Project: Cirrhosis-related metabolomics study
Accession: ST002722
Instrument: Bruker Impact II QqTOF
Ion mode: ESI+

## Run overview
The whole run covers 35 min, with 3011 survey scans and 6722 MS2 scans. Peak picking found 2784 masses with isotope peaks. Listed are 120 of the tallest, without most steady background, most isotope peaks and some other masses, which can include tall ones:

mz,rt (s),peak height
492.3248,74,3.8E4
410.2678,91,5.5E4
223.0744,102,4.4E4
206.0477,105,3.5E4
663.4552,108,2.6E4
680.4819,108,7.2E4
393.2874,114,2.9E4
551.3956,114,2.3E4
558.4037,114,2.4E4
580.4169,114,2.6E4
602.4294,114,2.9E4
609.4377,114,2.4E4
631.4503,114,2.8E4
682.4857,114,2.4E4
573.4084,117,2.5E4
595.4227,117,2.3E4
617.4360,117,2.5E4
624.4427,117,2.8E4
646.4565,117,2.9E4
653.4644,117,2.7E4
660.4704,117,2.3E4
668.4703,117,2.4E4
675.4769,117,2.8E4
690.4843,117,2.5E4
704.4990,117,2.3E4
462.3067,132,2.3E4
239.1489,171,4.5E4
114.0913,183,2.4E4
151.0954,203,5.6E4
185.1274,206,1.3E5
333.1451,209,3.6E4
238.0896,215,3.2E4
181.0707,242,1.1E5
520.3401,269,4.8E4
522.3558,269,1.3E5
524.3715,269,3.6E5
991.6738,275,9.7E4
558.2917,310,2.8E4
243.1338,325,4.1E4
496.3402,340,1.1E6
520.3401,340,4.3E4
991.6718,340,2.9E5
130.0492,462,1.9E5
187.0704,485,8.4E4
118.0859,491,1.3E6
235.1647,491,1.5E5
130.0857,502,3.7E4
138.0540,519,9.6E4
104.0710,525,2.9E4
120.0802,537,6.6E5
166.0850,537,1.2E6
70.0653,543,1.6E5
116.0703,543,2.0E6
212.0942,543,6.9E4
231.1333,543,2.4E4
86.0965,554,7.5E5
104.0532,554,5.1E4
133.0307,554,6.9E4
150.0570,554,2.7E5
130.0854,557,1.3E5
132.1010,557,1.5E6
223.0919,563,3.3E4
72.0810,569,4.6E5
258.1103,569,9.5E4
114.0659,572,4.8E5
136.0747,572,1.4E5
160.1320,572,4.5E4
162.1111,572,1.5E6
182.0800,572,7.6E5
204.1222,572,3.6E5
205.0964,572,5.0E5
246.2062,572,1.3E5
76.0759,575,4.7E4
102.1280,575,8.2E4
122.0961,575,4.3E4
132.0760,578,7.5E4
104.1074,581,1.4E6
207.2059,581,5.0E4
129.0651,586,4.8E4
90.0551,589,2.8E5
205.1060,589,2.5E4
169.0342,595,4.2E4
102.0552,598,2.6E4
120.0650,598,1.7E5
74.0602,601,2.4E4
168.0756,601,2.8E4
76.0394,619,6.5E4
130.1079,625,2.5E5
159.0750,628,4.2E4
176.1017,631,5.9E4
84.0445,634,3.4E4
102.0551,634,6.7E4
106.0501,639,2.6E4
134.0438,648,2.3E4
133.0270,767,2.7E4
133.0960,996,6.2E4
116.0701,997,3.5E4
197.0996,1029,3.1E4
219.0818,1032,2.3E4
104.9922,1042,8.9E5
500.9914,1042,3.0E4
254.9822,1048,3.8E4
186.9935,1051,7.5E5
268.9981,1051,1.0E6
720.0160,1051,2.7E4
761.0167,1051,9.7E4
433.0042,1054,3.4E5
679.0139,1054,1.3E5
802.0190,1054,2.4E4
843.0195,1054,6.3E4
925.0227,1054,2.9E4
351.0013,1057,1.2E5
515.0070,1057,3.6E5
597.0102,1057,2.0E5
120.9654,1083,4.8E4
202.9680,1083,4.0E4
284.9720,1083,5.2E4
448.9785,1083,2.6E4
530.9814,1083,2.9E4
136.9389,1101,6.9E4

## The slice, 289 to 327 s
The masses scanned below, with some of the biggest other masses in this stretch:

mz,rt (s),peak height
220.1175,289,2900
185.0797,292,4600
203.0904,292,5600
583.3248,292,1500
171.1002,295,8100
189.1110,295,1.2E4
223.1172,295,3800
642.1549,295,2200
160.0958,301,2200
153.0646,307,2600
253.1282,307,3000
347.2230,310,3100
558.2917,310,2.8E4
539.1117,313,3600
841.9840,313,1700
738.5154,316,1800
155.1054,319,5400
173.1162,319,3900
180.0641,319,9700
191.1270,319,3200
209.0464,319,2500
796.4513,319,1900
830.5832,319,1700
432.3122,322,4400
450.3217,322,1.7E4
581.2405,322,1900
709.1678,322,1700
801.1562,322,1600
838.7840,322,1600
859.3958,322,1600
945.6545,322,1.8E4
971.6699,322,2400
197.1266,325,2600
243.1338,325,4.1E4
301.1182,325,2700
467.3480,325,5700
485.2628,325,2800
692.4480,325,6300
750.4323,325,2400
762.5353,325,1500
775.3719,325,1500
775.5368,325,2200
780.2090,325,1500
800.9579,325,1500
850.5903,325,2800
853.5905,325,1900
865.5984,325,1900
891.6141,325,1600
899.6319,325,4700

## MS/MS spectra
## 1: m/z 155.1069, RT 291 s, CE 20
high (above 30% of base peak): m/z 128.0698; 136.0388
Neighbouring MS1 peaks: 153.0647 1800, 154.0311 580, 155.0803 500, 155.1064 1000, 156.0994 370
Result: Tentative composition C9H15O2+. Another ion of the same compound would help confirm this. Some main peaks are unassigned, so the spectrum may be mixed.

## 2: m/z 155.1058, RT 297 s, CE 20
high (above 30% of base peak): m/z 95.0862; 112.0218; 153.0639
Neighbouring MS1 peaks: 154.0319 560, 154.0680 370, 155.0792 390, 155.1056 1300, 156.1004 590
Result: Tentative composition C9H15O2+. May be an in-source fragment.

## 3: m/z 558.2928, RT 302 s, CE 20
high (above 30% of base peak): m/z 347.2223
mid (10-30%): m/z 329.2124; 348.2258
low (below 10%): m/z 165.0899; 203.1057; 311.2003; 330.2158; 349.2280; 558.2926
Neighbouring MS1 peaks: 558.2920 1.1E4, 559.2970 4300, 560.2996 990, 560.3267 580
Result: Ion C27H44NO11+, likely [M+NH4]+ of C27H40O11; structure open. A better scan would help confirm this. Confidence 0.90.
Peaks: 558.2926 precursor; 347.2223 C21H31O4+; 329.2124 C21H29O3+; 165.0899 C10H13O2+

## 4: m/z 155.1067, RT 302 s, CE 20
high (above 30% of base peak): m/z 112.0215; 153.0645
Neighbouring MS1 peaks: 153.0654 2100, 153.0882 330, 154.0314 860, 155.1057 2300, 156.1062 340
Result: Tentative composition C9H15O2+. Another ion of the same compound would help confirm this. Some main peaks are unassigned, so the spectrum may be mixed.

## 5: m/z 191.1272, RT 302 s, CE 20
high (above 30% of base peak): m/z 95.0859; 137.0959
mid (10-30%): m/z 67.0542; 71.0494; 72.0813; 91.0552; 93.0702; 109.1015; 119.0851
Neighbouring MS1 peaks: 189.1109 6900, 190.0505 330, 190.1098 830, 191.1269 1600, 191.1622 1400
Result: Ion C9H19O4+, likely [M+H]+ of C9H18O4; structure open. Confidence 0.95.
Ranked candidates for C9H18O4 [M+H]+: 3,8-dihydroxynonanoic acid, CC(O)CCCCC(O)CC(=O)O 8%; 3,9-dihydroxynonanoic acid, O=C(O)CC(O)CCCCCCO 3%; none of these 89%
Peaks: 137.0959 C9H13O+ (loss of 3 H2O); 119.0851 C9H11+; 109.1015 C8H13+; 95.0859 C7H11+; 93.0702 C7H9+; 91.0552 C7H7+; 71.0494 C4H7O+ (loss of C5H12O3); 67.0542 C5H7+

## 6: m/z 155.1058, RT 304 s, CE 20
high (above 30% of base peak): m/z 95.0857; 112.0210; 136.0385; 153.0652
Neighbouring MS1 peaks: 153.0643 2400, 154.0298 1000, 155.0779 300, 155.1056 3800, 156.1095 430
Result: Tentative composition C9H15O2+. Another ion of the same compound would help confirm this. Some main peaks are unassigned, so the spectrum may be mixed.

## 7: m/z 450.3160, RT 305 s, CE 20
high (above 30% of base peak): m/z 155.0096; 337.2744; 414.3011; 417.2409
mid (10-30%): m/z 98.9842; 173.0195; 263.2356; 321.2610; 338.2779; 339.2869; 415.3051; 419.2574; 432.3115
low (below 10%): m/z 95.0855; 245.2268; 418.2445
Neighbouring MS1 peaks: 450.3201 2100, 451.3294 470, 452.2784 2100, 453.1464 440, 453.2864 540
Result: [M+H]+ of C26H43NO5; a weak lead is Glycoursodeoxycholic acid, CC(CCC(=O)NCC(=O)O)C1CCC2C3C(O)CC4CC(O)CCC4(C)C3CCC12C or something close to it. Confidence 0.65.
Ranked candidates for C26H43NO5 [M+H]+: Glycoursodeoxycholic acid, CC(CCC(=O)NCC(=O)O)C1CCC2C3C(O)CC4CC(O)CCC4(C)C3CCC12C 7%; glycodeoxycholic acid, CC(CCC(=O)NCC(=O)O)C1CCC2C3CCC4CC(O)CCC4(C)C3CC(O)C12C 7%; none of these 86%
Peaks: 432.3115 C26H42NO4+ (loss of H2O); 414.3011 C26H40NO3+ (loss of 2 H2O); 339.2869 C21H39O3+ (loss of C5H5NO2); 337.2744 C21H37O3+ (loss of C5H7NO2); 263.2356 C18H31O+ (loss of C8H13NO4); 245.2268 C18H29+; 95.0855 C7H11+

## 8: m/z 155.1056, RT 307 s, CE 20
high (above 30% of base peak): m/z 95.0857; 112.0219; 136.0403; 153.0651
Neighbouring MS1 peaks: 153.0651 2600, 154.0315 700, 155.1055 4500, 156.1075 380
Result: Tentative composition C9H15O2+. May be an in-source fragment.

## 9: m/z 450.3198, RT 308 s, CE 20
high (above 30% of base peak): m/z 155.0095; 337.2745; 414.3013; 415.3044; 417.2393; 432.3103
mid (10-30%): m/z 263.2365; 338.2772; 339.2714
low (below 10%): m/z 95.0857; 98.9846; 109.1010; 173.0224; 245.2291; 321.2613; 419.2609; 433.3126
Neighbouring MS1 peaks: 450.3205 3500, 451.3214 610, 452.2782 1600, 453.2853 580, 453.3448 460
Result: [M+H]+ of C26H43NO5; a weak lead is Glycoursodeoxycholic acid, CC(CCC(=O)NCC(=O)O)C1CCC2C3C(O)CC4CC(O)CCC4(C)C3CCC12C or something close to it. Confidence 0.64.
Ranked candidates for C26H43NO5 [M+H]+: Glycoursodeoxycholic acid, CC(CCC(=O)NCC(=O)O)C1CCC2C3C(O)CC4CC(O)CCC4(C)C3CCC12C 7%; glycodeoxycholic acid, CC(CCC(=O)NCC(=O)O)C1CCC2C3CCC4CC(O)CCC4(C)C3CC(O)C12C 7%; none of these 86%
Peaks: 432.3103 C26H42NO4+ (loss of H2O); 414.3013 C26H40NO3+ (loss of 2 H2O); 339.2714 C24H35O+; 337.2745 C21H37O3+ (loss of C5H7NO2); 263.2365 C18H31O+ (loss of C8H13NO4); 245.2291 C18H29+; 109.1010 C8H13+; 95.0857 C7H11+

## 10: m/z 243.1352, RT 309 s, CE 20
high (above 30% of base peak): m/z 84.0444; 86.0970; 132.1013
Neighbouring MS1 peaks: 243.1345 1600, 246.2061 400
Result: Ion formula C11H19N2O4+; adduct and structure open. Confidence 1.00. Likely class: Carboxylic acids and derivatives.
Peaks: 132.1013 C6H14NO2+ (loss of C5H5NO2); 86.0970 C5H12N+ (loss of C6H7NO4); 84.0444 C4H6NO+ (loss of C7H13NO3)

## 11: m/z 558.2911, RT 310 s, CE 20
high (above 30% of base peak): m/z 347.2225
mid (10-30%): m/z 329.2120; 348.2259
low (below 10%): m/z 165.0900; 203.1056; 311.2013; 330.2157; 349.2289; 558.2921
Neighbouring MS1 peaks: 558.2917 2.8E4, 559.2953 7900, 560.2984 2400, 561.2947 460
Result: Ion C27H44NO11+, likely [M+NH4]+ of C27H40O11; structure open. Confidence 0.96.
Peaks: 558.2921 precursor; 347.2225 C21H31O4+; 329.2120 C21H29O3+; 165.0900 C10H13O2+

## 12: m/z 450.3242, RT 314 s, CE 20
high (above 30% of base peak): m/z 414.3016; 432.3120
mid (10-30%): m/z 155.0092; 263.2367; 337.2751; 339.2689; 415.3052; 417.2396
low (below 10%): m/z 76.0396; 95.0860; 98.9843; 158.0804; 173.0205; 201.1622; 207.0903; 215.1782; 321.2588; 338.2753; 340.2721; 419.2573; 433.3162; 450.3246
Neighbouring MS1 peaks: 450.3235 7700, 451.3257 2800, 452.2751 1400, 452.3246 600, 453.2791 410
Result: [M+H]+ of C26H43NO5; a weak lead is Glycoursodeoxycholic acid, CC(CCC(=O)NCC(=O)O)C1CCC2C3C(O)CC4CC(O)CCC4(C)C3CCC12C or something close to it. The call may need more than this one scan. Confidence 0.56.
Ranked candidates for C26H43NO5 [M+H]+: Glycoursodeoxycholic acid, CC(CCC(=O)NCC(=O)O)C1CCC2C3C(O)CC4CC(O)CCC4(C)C3CCC12C 18%; glycodeoxycholic acid, CC(CCC(=O)NCC(=O)O)C1CCC2C3CCC4CC(O)CCC4(C)C3CC(O)C12C 7%; none of these 75%
Peaks: 450.3246 precursor; 432.3120 C26H42NO4+ (loss of H2O); 414.3016 C26H40NO3+ (loss of 2 H2O); 339.2689 C24H35O+; 337.2751 C21H37O3+ (loss of C5H7NO2); 321.2588 C24H33+; 263.2367 C18H31O+ (loss of C8H13NO4); 158.0804 C7H12NO3+; 95.0860 C7H11+; 76.0396 C2H6NO2+

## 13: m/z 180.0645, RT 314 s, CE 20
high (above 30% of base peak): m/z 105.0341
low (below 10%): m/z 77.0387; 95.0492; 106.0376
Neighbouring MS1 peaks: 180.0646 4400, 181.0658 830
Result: Ion formula C9H10NO3+; adduct and structure open. Confidence 0.98. Likely class: Benzene and substituted derivatives. A better scan would help confirm this.
Peaks: 105.0341 C7H5O+ (loss of C2H5NO2); 95.0492 C6H7O+ (loss of C3H3NO2); 77.0387 C6H5+ (loss of C3H5NO3)

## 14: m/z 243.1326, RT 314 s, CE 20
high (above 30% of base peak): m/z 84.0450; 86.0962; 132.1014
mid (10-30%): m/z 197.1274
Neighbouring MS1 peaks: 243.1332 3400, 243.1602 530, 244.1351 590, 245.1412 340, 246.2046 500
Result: Ion C11H19N2O4+, likely [M+H]+ of C11H18N2O4; structure open. Confidence 0.86. Likely class: Carboxylic acids and derivatives.
Ranked candidates for C11H18N2O4 [M+H]+: Pyroglutamylleucine, CC(C)CC(NC(=O)C1CCC(=O)N1)C(=O)O 26%; none of these 74%
Peaks: 197.1274 C10H17N2O2+ (loss of CH2O2); 132.1014 C6H14NO2+ (loss of C5H5NO2); 86.0962 C5H12N+ (loss of C6H7NO4); 84.0450 C4H6NO+ (loss of C7H13NO3)

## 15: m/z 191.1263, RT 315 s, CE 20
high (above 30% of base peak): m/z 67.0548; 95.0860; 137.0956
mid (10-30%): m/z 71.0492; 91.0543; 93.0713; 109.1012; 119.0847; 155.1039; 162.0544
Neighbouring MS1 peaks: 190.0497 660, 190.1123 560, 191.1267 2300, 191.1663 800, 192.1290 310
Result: Ion C9H19O4+, likely [M+H]+ of C9H18O4; structure open. Confidence 0.96.
Ranked candidates for C9H18O4 [M+H]+: 3,8-dihydroxynonanoic acid, CC(O)CCCCC(O)CC(=O)O 8%; 3,9-dihydroxynonanoic acid, O=C(O)CC(O)CCCCCCO 3%; none of these 89%
Peaks: 137.0956 C9H13O+ (loss of 3 H2O); 119.0847 C9H11+; 109.1012 C8H13+; 95.0860 C7H11+; 93.0713 C7H9+; 91.0543 C7H7+; 71.0492 C4H7O+ (loss of C5H12O3); 67.0548 C5H7+

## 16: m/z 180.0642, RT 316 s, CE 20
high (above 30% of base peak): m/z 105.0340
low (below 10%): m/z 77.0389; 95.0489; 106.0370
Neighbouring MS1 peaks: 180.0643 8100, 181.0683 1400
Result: Ion formula C9H10NO3+; adduct and structure open. Confidence 0.98. Likely class: Benzene and substituted derivatives. A better scan would help confirm this.
Peaks: 105.0340 C7H5O+ (loss of C2H5NO2); 95.0489 C6H7O+ (loss of C3H3NO2); 77.0389 C6H5+ (loss of C3H5NO3)

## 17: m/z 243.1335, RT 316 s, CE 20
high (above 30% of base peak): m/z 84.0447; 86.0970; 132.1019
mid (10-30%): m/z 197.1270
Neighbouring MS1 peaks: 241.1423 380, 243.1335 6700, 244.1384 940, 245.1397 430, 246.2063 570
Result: Ion C11H19N2O4+, likely [M+H]+ of C11H18N2O4; structure open. Confidence 0.86. Likely class: Carboxylic acids and derivatives.
Ranked candidates for C11H18N2O4 [M+H]+: Pyroglutamylleucine, CC(C)CC(NC(=O)C1CCC(=O)N1)C(=O)O 26%; none of these 74%
Peaks: 197.1270 C10H17N2O2+ (loss of CH2O2); 132.1019 C6H14NO2+ (loss of C5H5NO2); 86.0970 C5H12N+ (loss of C6H7NO4); 84.0447 C4H6NO+ (loss of C7H13NO3)

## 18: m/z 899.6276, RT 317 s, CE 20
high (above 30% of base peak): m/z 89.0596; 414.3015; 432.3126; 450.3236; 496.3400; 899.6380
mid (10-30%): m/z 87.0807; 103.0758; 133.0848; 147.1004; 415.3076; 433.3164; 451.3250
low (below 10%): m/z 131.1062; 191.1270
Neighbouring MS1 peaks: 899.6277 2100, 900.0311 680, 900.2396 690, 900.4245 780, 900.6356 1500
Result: This mass peaks at the same time as that of scan 7, and together they fit one molecule, C26H43NO5, as [M+H]+ there and [2M+H]+ here. So this ion is probably C52H87N2O10+.
Peaks: 899.6380 precursor; 496.3400 C31H46NO4+; 450.3236 C26H44NO5+; 432.3126 C26H42NO4+; 414.3015 C26H40NO3+; 191.1270 C9H19O4+; 147.1004 C7H15O3+; 131.1062 C7H15O2+; 103.0758 C5H11O2+; 87.0807 C5H11O+

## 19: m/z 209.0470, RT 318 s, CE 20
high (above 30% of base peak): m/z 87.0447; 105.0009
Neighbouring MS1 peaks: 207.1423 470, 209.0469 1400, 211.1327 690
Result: Ion C7H13O5S+, likely [M+H]+ of C7H12O5S; structure open. Confidence 0.98.
Ranked candidates for C7H12O5S [M+H]+: COC(=O)CCS(=O)CCC(=O)O (in silico) 20%; none of these 80%
Peaks: 105.0009 C3H5O2S+ (loss of C4H8O3); 87.0447 C4H7O2+ (loss of C3H6O3S)

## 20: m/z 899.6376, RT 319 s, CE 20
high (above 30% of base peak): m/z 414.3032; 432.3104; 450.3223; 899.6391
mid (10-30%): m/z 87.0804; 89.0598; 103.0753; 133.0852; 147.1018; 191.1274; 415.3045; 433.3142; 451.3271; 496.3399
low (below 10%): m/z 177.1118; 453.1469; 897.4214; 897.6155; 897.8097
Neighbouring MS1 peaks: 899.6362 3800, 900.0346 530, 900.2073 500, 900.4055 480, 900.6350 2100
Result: This mass peaks at the same time as that of scan 7, and together they fit one molecule, C26H43NO5, as [M+H]+ there and [2M+H]+ here. That would make the ion C52H87N2O10+.
Peaks: 899.6391 precursor; 496.3399 C31H46NO4+; 450.3223 C26H44NO5+; 432.3104 C26H42NO4+; 191.1274 C9H19O4+; 147.1018 C7H15O3+; 103.0753 C5H11O2+; 87.0804 C5H11O+

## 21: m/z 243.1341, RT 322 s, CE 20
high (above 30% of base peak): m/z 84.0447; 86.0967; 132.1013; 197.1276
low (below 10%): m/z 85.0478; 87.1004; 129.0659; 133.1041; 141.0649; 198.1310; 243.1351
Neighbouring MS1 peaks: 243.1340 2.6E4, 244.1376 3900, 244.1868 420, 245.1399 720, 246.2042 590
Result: Ion C11H19N2O4+, likely [M+H]+ of C11H18N2O4; structure open. Confidence 0.86. Likely class: Carboxylic acids and derivatives.
Ranked candidates for C11H18N2O4 [M+H]+: Pyroglutamylleucine, CC(C)CC(NC(=O)C1CCC(=O)N1)C(=O)O 26%; none of these 74%
Peaks: 243.1351 precursor; 197.1276 C10H17N2O2+ (loss of CH2O2); 132.1013 C6H14NO2+ (loss of C5H5NO2); 129.0659 C5H9N2O2+ (loss of C6H10O2); 86.0967 C5H12N+ (loss of C6H7NO4); 84.0447 C4H6NO+ (loss of C7H13NO3)

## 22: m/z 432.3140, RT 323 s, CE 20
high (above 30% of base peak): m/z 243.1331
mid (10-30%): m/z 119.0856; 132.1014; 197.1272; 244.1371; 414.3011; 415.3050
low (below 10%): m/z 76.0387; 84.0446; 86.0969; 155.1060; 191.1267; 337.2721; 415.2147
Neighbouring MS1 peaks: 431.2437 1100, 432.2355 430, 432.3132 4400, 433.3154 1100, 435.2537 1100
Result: This mass peaks at the same time as that of scan 7, which has this ion among its fragments, so it may be a piece broken off in the ion source. Without that clue: Tentative composition C26H42NO4+. Another ion of the same compound would help confirm this. Some main peaks are unassigned, so the spectrum may be mixed.

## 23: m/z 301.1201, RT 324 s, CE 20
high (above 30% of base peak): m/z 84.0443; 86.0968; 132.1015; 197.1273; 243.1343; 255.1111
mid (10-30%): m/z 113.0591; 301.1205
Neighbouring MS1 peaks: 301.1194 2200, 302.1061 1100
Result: Tentative composition C16H17N2O4+. A better scan would help confirm this.

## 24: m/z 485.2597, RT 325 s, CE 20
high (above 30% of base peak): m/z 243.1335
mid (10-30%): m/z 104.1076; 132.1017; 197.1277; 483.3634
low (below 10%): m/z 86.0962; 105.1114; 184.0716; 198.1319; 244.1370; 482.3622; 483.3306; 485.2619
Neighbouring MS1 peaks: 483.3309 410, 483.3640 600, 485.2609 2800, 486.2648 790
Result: Comes out with scan 14, and the two masses fit one molecule, C11H18N2O4, as [M+H]+ there and [2M+H]+ here. That would make the ion C22H37N4O8+.
Peaks: 485.2619 precursor; 243.1335 C11H19N2O4+; 197.1277 C10H17N2O2+; 184.0716 C7H10N3O3+; 132.1017 C6H14NO2+; 104.1076 C5H14NO+; 86.0962 C5H12N+

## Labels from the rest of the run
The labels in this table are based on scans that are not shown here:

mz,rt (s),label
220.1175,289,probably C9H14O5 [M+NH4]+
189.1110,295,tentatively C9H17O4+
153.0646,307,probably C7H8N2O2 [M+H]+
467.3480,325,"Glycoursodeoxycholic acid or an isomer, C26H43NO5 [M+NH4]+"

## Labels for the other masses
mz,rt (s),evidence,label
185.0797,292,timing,probably [M+H-H2O]+ of the molecule that gives 220.1175 (C9H14O5)
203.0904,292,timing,probably [M+H]+ of the molecule that gives 220.1175 (C9H14O5)
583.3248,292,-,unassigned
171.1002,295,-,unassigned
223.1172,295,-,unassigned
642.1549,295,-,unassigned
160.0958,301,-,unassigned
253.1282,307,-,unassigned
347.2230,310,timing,probably an in-source fragment of the molecule that gives 558.2917 (C27H40O11)
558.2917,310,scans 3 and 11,probably C27H40O11 [M+NH4]+
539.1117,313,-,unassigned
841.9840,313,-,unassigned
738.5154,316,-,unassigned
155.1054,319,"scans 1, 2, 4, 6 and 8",tentatively C9H15O2+ (the spectrum may be mixed)
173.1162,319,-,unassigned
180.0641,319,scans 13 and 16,probably C9H10NO3+
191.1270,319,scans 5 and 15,probably C9H18O4 [M+H]+
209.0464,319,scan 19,probably C7H12O5S [M+H]+
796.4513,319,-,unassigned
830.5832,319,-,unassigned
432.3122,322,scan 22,tentatively C26H42NO4+ (the spectrum may be mixed)
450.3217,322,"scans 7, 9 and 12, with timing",probably [M+H]+ of the molecule that gives 467.3480 (Glycoursodeoxycholic acid or an isomer)
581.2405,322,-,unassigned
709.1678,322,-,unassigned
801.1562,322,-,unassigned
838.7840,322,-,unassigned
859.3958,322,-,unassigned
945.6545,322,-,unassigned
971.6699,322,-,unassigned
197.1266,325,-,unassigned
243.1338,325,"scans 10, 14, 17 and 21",probably C11H18N2O4 [M+H]+
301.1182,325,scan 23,tentatively C16H17N2O4+
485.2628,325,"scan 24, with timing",probably [2M+H]+ of the molecule that gives 243.1338 (C11H18N2O4)
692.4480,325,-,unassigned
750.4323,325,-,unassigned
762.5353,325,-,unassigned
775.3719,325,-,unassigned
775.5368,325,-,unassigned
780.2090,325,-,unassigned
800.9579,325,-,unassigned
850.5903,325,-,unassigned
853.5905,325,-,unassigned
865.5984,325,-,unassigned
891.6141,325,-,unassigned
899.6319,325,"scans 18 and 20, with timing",probably [2M+H]+ of the molecule that gives 467.3480 (Glycoursodeoxycholic acid or an isomer)

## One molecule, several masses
- At 289 s, 3 masses probably come from one molecule, C9H14O5: 220.1175 [M+NH4]+, 203.0904 [M+H]+ and 185.0797 [M+H-H2O]+.
- At 310 s, 2 masses probably come from one molecule, C27H40O11: 558.2917 [M+NH4]+ and 347.2230 fragment.
- At 325 s, 3 masses probably come from one molecule, Glycoursodeoxycholic acid or an isomer (C26H43NO5): 467.3480 [M+NH4]+, 450.3217 [M+H]+ and 899.6319 [2M+H]+.
- At 325 s, 2 masses probably come from one molecule, C11H18N2O4: 243.1338 [M+H]+ and 485.2628 [2M+H]+.